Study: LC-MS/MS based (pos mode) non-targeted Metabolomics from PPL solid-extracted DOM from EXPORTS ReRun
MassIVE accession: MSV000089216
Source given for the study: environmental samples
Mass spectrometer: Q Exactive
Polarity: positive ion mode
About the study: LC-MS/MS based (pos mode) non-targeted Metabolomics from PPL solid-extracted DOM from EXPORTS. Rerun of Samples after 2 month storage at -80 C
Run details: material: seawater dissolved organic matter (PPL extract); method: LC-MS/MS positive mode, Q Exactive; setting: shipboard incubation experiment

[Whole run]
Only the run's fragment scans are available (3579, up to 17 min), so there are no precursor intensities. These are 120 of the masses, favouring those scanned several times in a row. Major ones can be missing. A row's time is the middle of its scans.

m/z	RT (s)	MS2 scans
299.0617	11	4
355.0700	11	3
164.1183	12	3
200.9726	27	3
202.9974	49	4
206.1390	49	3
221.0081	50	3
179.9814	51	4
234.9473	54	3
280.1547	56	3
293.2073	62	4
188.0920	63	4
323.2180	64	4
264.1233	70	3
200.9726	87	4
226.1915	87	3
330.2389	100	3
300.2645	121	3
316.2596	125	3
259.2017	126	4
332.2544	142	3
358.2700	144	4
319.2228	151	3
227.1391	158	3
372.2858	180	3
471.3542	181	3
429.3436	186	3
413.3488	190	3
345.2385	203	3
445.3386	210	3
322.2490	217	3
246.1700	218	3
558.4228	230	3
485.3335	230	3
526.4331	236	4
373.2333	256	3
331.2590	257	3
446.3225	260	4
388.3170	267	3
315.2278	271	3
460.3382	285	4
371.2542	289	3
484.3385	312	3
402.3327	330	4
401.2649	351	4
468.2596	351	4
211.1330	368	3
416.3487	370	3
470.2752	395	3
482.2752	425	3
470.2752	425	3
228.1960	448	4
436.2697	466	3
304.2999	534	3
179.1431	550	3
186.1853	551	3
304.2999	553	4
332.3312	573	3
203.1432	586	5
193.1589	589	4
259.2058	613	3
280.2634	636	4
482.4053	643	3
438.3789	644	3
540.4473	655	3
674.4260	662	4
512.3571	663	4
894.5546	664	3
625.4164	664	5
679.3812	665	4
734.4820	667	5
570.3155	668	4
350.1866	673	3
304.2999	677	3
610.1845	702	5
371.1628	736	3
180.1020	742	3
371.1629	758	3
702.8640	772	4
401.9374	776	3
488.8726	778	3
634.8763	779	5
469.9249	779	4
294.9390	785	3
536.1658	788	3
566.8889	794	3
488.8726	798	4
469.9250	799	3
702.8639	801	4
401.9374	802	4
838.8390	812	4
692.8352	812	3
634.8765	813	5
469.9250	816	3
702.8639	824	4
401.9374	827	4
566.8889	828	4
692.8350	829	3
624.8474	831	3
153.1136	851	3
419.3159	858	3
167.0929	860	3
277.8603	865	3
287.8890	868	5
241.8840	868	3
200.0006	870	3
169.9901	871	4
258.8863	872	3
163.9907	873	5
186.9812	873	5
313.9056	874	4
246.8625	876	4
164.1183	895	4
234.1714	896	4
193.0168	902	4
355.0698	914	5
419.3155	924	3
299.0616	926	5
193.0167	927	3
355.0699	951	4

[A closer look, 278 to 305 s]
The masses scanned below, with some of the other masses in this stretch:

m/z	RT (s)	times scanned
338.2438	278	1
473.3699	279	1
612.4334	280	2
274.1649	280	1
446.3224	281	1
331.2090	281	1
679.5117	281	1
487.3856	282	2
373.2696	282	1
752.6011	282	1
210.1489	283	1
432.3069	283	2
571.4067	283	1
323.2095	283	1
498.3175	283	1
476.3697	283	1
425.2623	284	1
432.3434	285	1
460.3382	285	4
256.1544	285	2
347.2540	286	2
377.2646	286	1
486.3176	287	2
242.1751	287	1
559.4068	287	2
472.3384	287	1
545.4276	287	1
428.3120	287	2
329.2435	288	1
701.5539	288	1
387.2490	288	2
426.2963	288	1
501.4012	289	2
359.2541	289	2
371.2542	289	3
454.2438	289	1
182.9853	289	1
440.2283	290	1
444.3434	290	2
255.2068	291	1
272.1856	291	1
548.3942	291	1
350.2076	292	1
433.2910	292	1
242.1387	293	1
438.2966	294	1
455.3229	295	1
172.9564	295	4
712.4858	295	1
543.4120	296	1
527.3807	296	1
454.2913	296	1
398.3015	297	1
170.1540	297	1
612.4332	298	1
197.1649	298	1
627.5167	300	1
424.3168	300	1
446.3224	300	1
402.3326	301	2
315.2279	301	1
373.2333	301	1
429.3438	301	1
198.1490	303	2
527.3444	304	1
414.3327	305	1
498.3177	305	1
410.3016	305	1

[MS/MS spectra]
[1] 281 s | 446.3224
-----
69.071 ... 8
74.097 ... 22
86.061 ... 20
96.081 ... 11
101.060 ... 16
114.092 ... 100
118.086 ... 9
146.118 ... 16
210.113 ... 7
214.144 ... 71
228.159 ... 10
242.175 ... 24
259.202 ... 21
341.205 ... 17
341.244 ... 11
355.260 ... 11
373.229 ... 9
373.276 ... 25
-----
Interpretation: Composition C22H44N3O6+; not identified further. This ion alone may not settle the call. Confidence 0.95.

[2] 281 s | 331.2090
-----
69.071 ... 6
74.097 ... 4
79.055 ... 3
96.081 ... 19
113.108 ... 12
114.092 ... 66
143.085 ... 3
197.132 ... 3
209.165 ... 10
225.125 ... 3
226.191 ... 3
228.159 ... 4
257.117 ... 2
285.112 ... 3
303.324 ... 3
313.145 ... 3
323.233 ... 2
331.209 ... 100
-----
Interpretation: Best ion formula, uncertain: C15H32NaO6+. This ion alone may not settle the call.

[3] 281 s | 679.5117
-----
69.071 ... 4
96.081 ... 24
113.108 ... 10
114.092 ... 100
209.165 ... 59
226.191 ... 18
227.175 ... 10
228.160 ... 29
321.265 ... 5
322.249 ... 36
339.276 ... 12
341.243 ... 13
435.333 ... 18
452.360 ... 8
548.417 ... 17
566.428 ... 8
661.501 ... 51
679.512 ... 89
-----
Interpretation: Best ion formula, uncertain: C36H67N6O6+. This scan alone may not settle the call. Confidence 0.88.

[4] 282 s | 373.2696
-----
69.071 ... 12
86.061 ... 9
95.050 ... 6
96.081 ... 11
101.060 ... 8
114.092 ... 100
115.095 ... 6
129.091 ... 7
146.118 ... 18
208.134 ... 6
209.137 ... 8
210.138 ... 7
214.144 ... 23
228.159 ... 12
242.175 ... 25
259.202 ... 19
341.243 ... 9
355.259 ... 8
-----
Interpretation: Assigned product ions: 242.175 C13H24NO3+, 214.144 C11H20NO3+, 114.092 C6H12NO+. Likely formula C19H36N2O5 ([M+H]+, ion C19H37N2O5+). Confidence 1.00. Class: Fatty Acyls.

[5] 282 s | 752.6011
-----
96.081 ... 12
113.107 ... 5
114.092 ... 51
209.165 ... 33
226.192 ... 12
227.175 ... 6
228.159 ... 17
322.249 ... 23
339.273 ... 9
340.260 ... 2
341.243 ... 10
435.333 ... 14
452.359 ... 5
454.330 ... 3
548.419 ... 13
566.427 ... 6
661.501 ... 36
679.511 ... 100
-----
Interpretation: Small ions: 114.092 C6H12NO+, 113.107 C6H13N2+, 96.081 C6H10N+.

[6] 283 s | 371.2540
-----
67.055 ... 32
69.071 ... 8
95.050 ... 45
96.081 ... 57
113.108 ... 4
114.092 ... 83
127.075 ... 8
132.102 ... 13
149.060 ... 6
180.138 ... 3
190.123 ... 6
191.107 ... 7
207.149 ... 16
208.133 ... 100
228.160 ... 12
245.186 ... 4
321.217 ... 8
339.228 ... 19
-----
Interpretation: Likely formula C19H34N2O5 ([M+H]+, ion C19H35N2O5+). Confidence 0.94. Class: Fatty Acyls.

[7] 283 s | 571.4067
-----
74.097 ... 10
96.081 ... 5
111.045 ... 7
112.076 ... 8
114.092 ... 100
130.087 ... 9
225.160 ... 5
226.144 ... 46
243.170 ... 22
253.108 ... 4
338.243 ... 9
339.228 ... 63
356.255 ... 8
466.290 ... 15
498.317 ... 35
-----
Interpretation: Candidate ion formulas, none certain: C29H55N4O7+, score 0.29. Small ions: 130.087 C6H12NO2+, 114.092 C6H12NO+, 112.076 C6H10NO+, 111.045 C6H7O2+.

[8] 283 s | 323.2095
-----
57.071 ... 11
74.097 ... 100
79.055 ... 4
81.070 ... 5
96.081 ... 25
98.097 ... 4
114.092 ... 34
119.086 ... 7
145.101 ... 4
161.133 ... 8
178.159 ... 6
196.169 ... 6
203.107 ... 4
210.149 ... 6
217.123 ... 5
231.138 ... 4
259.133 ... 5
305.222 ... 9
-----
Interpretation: Small ions: 161.133 C12H17+, 119.086 C9H11+, 114.092 C6H12NO+, 96.081 C6H10N+, 74.097 C4H12N+.

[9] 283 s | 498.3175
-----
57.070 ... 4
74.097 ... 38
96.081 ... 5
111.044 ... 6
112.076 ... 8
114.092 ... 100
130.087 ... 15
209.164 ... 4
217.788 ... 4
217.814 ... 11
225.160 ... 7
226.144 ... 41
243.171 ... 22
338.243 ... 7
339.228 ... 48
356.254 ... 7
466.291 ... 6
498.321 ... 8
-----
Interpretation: Fragment formulas: 339.228 C18H31N2O4+, 226.144 C12H20NO3+, 114.092 C6H12NO+. Best ion formula, uncertain: C25H44N3O7+. Confidence 0.67.

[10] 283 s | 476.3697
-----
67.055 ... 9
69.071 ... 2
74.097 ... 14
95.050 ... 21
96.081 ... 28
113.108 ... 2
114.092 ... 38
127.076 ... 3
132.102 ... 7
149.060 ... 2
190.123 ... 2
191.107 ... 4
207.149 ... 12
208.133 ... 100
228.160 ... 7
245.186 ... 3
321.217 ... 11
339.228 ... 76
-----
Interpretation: Candidate ion formulas, none certain: C24H50N3O6+, score 0.25. Small ions: 132.102 C6H14NO2+, 114.092 C6H12NO+, 96.081 C6H10N+, 95.050 C6H7O+, 74.097 C4H12N+.

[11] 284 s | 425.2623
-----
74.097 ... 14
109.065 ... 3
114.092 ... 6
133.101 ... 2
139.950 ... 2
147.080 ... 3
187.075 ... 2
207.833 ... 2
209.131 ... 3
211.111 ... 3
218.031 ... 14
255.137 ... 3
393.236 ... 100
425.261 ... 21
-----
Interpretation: Likely formula C10H19NO3 ([2M+Na]+, ion C20H38N2NaO6+). This ion alone may not settle the call. Confidence 0.77.

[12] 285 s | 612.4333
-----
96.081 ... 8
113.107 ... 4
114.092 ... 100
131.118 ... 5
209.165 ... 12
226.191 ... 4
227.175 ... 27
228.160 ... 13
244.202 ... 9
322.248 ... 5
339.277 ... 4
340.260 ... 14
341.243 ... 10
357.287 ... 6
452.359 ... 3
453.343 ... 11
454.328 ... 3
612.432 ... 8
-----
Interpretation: Likely formula C31H57N5O7 ([M+H]+, ion C31H58N5O7+). Confidence 0.98.
Ranked candidates for C31H57N5O7 [M+H]+: 0.10 COC(=O)CCCCC(=O)NCCCCCC(=O)NCCCCCC(=O)NCCCCCC(=O)NCCCCCC(N)=O (in silico) | 0.90 none of these

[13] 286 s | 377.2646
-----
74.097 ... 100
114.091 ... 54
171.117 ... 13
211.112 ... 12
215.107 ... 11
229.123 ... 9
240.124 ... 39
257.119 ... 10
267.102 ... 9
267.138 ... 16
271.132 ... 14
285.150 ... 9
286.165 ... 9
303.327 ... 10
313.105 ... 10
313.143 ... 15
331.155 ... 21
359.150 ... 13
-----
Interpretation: Composition C18H37N2O6+; not identified further. This ion alone may not settle the call. Confidence 0.94.

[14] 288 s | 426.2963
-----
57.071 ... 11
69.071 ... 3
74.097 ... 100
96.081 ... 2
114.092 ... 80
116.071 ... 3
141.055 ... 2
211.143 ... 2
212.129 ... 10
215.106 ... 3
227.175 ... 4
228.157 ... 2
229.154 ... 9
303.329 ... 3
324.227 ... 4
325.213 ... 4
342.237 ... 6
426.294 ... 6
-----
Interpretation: Fragment formulas: 114.092 C6H12NO+, 74.097 C4H12N+, 57.071 C4H9+. Best ion formula, uncertain: C22H40N3O5+. Confidence 0.56.

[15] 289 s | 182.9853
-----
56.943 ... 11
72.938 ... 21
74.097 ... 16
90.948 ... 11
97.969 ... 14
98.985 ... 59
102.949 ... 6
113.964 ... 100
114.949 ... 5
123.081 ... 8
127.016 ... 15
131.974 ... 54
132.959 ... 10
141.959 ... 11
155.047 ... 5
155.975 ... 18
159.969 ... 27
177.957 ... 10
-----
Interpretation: Likely inorganic or metal-containing ion. Confidence 0.80.

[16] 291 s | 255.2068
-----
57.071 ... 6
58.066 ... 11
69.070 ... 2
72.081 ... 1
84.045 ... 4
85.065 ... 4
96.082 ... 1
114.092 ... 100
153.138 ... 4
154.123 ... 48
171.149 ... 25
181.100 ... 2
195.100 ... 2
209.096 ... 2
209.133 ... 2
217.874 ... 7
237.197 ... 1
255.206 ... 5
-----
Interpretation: Assigned product ions: 171.149 C9H19N2O+, 154.123 C9H16NO+, 114.092 C6H12NO+. Composition C14H27N2O2+; not identified further. Confidence 1.00. Class: Fatty Acyls.

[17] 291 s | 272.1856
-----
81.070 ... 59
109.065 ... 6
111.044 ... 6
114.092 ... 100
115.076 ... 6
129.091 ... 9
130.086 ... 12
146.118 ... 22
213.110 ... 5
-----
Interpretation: Assigned product ions: 146.118 C7H16NO2+, 129.091 C7H13O2+, 114.092 C6H12NO+, 111.044 C6H7O2+, 109.065 C7H9O+, 81.070 C6H9+. Composition C14H26NO4+; not identified further. Confidence 0.98.

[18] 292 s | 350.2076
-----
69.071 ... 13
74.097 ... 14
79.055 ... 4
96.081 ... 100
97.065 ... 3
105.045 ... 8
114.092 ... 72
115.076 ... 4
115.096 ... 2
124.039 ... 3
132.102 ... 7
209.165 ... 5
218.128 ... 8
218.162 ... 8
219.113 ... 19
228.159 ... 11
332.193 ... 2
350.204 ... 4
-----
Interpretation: Assigned ions: 114.092 C6H12NO+, 96.081 C6H10N+. Likely formula C18H27N3O4 ([M+H]+, ion C18H28N3O4+). Confidence 0.99. Class: Pyridines and derivatives.
Ranked candidates for C18H27N3O4 [M+H]+: 0.21 O=C(O)CCCCCNC(=O)CCCCCNC(=O)c1ccccn1 (in silico) | 0.79 none of these

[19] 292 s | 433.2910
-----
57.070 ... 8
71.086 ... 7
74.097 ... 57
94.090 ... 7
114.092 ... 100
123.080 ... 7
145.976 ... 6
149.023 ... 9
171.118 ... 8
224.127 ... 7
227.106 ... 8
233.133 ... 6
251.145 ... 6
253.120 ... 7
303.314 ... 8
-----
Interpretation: Small ions: 123.080 C8H11O+, 114.092 C6H12NO+, 74.097 C4H12N+, 57.070 C4H9+.

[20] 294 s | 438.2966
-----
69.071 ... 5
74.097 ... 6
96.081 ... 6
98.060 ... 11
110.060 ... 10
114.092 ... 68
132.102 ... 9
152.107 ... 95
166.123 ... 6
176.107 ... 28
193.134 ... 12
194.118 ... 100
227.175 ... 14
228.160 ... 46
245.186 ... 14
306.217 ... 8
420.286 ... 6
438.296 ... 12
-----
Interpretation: Assigned ions: 194.118 C11H16NO2+, 152.107 C9H14NO+. Composition C23H40N3O5+; not identified further. Confidence 0.97.

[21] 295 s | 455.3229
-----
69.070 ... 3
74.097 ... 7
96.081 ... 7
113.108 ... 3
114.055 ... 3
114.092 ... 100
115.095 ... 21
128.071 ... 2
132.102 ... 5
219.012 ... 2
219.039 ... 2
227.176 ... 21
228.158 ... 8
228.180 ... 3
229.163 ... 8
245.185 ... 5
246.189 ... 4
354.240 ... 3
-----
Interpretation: Composition C23H43N4O5+; not identified further. This ion alone may not settle the call. Confidence 0.94.

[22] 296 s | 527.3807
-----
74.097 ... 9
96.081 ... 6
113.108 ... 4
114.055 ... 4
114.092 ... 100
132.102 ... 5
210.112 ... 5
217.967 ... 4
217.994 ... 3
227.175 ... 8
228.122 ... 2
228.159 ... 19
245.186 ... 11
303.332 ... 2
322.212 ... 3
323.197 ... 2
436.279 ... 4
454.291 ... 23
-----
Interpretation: Likely formula C27H50N4O6 ([M+H]+, ion C27H51N4O6+). This scan alone may not settle the call. Confidence 0.71.

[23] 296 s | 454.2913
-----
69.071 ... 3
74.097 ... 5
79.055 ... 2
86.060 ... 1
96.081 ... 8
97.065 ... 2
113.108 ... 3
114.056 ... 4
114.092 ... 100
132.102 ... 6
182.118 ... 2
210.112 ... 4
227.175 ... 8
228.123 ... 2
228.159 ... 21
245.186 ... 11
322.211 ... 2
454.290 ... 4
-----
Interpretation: Assigned ions: 245.186 C12H25N2O3+, 228.159 C12H22NO3+, 114.092 C6H12NO+, 96.081 C6H10N+. Best ion formula, uncertain: C23H40N3O6+. Confidence 0.78.

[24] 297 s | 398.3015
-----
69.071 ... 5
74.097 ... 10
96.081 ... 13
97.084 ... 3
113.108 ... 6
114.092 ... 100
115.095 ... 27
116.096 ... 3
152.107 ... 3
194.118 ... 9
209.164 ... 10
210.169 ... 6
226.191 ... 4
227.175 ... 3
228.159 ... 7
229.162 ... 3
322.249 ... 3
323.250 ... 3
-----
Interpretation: Peaks explained: 114.092 C6H12NO+, 96.081 C6H10N+, 74.097 C4H12N+. Likely formula C21H39N3O4 ([M+H]+, ion C21H40N3O4+). Confidence 0.88.

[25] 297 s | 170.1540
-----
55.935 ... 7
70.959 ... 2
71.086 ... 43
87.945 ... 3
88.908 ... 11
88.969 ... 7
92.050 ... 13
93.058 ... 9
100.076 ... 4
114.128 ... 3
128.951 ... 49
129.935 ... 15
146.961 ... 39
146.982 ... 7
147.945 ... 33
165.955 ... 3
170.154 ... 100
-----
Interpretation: Fragment formulas: 114.128 C7H16N+, 100.076 C5H10NO+, 71.086 C5H11+. Best ion formula, uncertain: C10H20NO+. Possibly formed in the source.

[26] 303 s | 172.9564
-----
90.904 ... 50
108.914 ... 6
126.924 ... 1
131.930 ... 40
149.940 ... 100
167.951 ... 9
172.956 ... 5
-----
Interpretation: Likely inorganic or metal-containing ion. Confidence 0.80.

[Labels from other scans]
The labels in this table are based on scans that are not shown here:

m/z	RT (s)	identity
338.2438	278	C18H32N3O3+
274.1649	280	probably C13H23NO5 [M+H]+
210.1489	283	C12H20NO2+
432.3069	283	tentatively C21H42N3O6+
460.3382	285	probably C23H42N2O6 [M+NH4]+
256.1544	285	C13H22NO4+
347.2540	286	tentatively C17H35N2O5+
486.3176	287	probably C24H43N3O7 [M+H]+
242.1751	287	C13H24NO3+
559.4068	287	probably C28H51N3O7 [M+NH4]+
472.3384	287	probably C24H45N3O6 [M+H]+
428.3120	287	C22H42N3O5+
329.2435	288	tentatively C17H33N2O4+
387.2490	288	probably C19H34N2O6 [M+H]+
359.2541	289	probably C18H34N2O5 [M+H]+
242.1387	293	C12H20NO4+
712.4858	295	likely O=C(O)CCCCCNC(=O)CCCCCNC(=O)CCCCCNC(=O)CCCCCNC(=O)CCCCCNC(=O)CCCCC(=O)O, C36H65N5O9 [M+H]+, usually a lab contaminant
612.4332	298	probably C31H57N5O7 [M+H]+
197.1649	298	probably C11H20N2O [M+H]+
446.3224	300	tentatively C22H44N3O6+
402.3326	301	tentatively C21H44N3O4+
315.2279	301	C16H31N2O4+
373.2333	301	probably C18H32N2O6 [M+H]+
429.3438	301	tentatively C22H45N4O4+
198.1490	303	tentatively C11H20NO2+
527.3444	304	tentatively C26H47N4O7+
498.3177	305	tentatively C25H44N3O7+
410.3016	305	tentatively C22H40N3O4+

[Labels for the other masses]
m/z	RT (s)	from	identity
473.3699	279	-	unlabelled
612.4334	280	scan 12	probably C31H57N5O7 [M+H]+
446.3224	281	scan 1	probably C22H44N3O6+
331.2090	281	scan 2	tentatively C15H32NaO6+
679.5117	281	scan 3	tentatively C36H67N6O6+
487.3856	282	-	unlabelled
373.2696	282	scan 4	probably C19H36N2O5 [M+H]+
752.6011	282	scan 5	unlabelled
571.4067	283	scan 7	unlabelled
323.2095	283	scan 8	unlabelled
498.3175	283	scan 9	tentatively C25H44N3O7+
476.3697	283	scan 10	unlabelled
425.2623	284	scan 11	probably C10H19NO3 [2M+Na]+
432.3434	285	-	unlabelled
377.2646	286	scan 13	probably C18H37N2O6+
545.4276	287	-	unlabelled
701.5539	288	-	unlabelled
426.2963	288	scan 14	tentatively C22H40N3O5+
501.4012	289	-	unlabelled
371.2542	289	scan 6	probably C19H34N2O5 [M+H]+
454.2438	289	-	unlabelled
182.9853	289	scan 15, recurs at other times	probably an inorganic or metal-containing ion (perhaps background, or a peak's tail)
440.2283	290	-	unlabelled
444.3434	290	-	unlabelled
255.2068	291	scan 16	C14H27N2O2+
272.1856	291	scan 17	C14H26NO4+
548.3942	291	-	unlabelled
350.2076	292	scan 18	probably C18H27N3O4 [M+H]+
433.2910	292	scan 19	unlabelled
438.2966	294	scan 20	C23H40N3O5+
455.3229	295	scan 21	probably C23H43N4O5+
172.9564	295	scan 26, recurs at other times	probably an inorganic or metal-containing ion (perhaps background, or a peak's tail)
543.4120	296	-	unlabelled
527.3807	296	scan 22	probably C27H50N4O6 [M+H]+
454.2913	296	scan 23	tentatively C23H40N3O6+
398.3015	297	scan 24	probably C21H39N3O4 [M+H]+
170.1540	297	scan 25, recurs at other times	tentatively C10H20NO+ (perhaps background, or a peak's tail)
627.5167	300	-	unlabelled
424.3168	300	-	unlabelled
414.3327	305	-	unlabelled